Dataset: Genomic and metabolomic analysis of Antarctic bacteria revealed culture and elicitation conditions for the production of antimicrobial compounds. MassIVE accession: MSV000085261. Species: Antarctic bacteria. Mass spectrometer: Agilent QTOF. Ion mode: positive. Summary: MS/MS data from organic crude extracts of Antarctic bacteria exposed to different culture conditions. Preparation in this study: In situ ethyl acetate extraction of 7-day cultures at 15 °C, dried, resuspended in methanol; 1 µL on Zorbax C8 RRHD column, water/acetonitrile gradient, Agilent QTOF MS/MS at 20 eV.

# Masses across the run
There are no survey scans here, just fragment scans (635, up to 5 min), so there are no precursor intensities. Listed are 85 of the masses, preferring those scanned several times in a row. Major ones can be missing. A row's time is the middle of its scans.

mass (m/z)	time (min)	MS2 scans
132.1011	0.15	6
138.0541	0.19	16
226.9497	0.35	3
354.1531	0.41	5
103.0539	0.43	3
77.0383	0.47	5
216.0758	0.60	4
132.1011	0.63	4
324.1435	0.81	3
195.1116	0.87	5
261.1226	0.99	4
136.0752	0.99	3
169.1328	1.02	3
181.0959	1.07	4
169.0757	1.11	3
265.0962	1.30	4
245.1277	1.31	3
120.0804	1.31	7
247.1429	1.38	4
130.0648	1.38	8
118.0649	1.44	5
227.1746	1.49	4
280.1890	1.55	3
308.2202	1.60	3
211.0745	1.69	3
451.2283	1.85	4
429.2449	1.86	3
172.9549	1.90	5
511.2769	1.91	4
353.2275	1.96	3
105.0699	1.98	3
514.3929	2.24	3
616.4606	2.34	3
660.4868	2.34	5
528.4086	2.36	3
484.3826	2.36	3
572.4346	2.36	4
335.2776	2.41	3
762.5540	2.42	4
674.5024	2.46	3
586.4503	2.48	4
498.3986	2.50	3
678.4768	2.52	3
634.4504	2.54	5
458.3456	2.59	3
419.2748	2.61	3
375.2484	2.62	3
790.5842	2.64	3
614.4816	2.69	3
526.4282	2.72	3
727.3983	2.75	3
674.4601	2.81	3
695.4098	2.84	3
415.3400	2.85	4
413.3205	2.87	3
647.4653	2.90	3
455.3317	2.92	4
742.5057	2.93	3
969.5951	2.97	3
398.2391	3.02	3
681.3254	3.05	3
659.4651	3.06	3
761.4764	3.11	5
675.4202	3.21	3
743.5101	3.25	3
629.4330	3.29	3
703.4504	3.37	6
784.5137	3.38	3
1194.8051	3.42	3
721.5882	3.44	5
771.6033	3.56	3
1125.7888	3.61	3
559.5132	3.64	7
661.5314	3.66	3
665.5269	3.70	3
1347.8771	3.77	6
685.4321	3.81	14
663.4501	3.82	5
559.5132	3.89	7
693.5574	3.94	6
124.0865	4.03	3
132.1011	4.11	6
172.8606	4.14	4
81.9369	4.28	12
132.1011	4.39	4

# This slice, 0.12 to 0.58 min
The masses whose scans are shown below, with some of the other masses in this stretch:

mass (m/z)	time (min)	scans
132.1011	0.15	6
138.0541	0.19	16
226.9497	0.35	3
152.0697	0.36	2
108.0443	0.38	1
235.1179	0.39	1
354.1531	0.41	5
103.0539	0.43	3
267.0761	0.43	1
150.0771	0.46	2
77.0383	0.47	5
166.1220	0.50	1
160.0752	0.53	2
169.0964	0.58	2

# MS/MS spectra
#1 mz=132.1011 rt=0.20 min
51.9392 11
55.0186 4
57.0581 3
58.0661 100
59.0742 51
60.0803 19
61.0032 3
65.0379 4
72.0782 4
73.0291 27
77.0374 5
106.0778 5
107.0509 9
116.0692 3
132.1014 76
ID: Ion C6H14NO2+, likely [M+H]+ of C6H13NO2; structure open. (p = 0.89).
Candidates for C6H13NO2 [M+H]+, with the chance of each:
  55% Beta-alanine betaine, C[N+](C)(C)CCC(=O)[O-]
  45% none of these
Peak formulas, by exact mass:
  55.0186 C3H3O+
  58.0661 C3H8N+
  73.0291 C3H5O2+
  132.1014 C6H14NO2+ (precursor)

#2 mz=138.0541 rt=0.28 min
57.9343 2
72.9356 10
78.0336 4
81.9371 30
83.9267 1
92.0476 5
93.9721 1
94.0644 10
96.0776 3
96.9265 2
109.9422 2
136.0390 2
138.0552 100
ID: Composition C7H8NO2+; not identified further. This scan alone may not settle the call.

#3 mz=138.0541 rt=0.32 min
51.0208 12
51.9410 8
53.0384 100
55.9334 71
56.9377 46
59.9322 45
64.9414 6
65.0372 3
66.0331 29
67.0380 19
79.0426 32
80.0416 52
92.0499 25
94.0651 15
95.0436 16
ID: Composition C7H8NO2+; not identified further. Some main peaks are unassigned, so the spectrum may be mixed.

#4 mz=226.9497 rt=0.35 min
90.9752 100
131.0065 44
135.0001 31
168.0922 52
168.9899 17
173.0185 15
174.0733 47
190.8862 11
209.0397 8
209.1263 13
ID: Likely salt cluster ion. This scan alone may not settle the call. (p = 0.95)

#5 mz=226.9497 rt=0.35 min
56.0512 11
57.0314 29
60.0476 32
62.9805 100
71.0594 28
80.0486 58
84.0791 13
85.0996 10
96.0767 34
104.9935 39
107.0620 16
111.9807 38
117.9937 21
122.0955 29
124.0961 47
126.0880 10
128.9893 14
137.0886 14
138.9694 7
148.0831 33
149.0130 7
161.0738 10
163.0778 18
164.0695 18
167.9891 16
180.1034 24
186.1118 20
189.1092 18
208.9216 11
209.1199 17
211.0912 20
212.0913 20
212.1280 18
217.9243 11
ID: Likely salt cluster ion. This scan alone may not settle the call. (p = 0.95)

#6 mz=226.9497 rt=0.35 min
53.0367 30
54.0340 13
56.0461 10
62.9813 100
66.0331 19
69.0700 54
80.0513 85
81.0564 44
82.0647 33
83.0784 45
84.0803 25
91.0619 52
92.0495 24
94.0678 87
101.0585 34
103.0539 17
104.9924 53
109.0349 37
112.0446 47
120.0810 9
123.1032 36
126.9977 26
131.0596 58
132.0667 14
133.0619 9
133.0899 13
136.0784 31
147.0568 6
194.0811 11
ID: Likely salt cluster ion. This scan alone may not settle the call. (p = 0.74)

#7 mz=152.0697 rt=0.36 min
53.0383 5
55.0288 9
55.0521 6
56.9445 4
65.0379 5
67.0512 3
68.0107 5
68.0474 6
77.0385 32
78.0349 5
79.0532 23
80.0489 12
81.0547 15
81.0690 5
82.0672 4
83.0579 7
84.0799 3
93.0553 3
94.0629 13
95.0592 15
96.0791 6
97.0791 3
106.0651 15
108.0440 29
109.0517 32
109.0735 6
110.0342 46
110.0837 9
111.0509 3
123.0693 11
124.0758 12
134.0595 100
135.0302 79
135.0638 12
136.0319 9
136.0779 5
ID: Ion C8H10NO2+, likely [M+H]+ of C8H9NO2; structure open. This scan alone may not settle the call. (p = 0.78).
Candidates, with the chance of each:
  19% Loroquine, O=C1CCn2ccc(CO)c21 as [M+H]+
  3% pyridoxine, Cc1ncc(CO)c(CO)c1O as [M+H-H2O]+
  78% none of these
Peak formulas, by exact mass:
  53.0383 C4H5+
  65.0379 C5H5+
  77.0385 C6H5+
  78.0349 C5H4N+
  79.0532 C6H7+
  80.0489 C5H6N+
  81.0690 C6H9+
  96.0791 C6H10N+
  106.0651 C7H8N+
  108.0440 C6H6NO+
  124.0758 C7H10NO+
  134.0595 C8H8NO+

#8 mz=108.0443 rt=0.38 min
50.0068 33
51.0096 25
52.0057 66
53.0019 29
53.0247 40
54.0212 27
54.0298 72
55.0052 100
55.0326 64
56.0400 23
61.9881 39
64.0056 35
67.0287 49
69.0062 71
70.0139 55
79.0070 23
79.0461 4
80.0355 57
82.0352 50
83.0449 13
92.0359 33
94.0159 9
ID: Tentative composition C6H6NO+. This scan alone may not settle the call. Some main peaks are unassigned, so the spectrum may be mixed.

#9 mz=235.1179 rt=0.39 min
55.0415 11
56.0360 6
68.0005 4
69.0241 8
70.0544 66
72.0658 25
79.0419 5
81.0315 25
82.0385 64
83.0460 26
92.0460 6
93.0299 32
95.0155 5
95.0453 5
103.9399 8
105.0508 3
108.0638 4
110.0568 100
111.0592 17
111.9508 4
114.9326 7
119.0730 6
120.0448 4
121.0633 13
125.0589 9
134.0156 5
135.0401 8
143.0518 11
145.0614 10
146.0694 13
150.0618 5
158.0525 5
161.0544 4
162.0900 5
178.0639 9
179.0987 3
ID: Tentatively Cyclo(his-pro), O=C1C(Cc2cnc[nH]2)N=C(O)C2CCCN12 (C11H14N4O2, [M+H]+). (p = 0.54). Likely class: Carboxylic acids and derivatives. This scan alone may not settle the call.
Candidates for C11H14N4O2 [M+H]+, with the chance of each:
  54% Cyclo(his-pro), O=C1C(Cc2cnc[nH]2)N=C(O)C2CCCN12
  46% none of these
Peak formulas, by exact mass:
  82.0385 C3H4N3+
  120.0448 C7H6NO+
  125.0589 C7H9O2+
  146.0694 C8H8N3+
  162.0900 C10H12NO+

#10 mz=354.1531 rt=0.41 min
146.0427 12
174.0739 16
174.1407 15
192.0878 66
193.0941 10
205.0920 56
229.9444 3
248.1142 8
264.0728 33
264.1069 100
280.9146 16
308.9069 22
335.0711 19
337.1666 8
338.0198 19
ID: Formula candidates: C17H24NO7+ 0.30. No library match.

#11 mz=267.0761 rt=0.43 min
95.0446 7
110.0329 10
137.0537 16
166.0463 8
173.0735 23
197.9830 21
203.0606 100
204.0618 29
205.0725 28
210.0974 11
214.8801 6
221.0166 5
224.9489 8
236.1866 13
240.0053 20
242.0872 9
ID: Tentative composition C10H16N2NaO3S+. This scan alone may not settle the call. (p = 0.69).
Candidates for C10H16N2O3S [M+Na]+, with the chance of each:
  26% Cyclo(L-Pro-OMet), C[S+]([O-])CCC1NC(=O)C2CCCN2C1=O
  74% none of these
Peak formulas, by exact mass:
  166.0463 C6H9NNaO3+
  173.0735 C7H13N2OS+
  203.0606 C9H12N2NaS+

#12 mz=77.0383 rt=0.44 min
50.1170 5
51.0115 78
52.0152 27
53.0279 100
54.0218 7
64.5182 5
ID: Tentative composition C6H5+. Some main peaks are unassigned, so the spectrum may be mixed.

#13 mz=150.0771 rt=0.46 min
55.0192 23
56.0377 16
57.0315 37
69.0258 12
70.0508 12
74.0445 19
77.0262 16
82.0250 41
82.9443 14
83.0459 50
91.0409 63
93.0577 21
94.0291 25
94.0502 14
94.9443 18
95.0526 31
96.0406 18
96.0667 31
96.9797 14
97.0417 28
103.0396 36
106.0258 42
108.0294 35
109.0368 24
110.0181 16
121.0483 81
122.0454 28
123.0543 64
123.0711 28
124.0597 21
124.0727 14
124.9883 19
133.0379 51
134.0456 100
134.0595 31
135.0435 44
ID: Tentative composition C6H8N5+.

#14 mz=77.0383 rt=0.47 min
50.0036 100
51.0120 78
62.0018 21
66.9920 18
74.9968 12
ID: Tentative composition C6H5+. May be an in-source fragment. Some main peaks are unassigned, so the spectrum may be mixed.

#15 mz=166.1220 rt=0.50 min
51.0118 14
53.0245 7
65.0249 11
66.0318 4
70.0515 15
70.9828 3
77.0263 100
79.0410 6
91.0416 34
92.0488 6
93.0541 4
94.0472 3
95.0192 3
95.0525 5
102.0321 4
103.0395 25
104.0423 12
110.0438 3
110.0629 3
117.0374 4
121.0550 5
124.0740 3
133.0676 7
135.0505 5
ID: Tentative composition C10H16NO+. This scan alone may not settle the call. (p = 0.85).
Peak formulas, by exact mass:
  92.0488 C6H6N+

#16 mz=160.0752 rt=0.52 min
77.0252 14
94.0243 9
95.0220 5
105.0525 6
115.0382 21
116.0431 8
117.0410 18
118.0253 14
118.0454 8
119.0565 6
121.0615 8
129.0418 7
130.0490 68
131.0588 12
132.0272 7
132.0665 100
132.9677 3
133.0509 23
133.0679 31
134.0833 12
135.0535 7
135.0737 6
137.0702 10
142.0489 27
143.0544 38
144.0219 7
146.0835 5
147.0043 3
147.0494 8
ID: Composition C10H10NO+; not identified further. This scan alone may not settle the call. Some main peaks are unassigned, so the spectrum may be mixed.

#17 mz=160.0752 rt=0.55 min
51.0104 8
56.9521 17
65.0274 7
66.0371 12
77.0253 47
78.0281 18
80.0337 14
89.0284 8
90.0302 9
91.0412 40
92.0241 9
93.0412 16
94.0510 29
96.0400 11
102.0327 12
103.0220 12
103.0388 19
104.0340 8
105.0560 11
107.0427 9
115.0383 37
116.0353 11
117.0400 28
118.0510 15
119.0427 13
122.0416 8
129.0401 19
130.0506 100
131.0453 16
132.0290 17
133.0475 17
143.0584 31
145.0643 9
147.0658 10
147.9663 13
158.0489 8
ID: Composition C10H10NO+; not identified further. This scan alone may not settle the call. Some main peaks are unassigned, so the spectrum may be mixed.

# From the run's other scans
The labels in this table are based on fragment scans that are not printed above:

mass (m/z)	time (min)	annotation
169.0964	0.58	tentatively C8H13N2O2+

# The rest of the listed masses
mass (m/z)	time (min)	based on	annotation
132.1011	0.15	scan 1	probably C6H13NO2 [M+H]+
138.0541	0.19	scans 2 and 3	probably C7H8NO2+
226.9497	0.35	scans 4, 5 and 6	probably a salt cluster ion
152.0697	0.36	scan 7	probably C8H9NO2 [M+H]+
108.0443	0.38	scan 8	tentatively C6H6NO+ (the spectrum may be mixed)
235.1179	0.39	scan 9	tentatively Cyclo(his-pro), C11H14N4O2 [M+H]+
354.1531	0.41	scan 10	not assigned
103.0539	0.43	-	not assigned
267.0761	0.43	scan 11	tentatively C10H16N2NaO3S+
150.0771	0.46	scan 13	tentatively C6H8N5+
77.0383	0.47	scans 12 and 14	tentatively C6H5+ (the spectrum may be mixed)
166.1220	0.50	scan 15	tentatively C10H16NO+
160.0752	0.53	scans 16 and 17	probably C10H10NO+ (the spectrum may be mixed)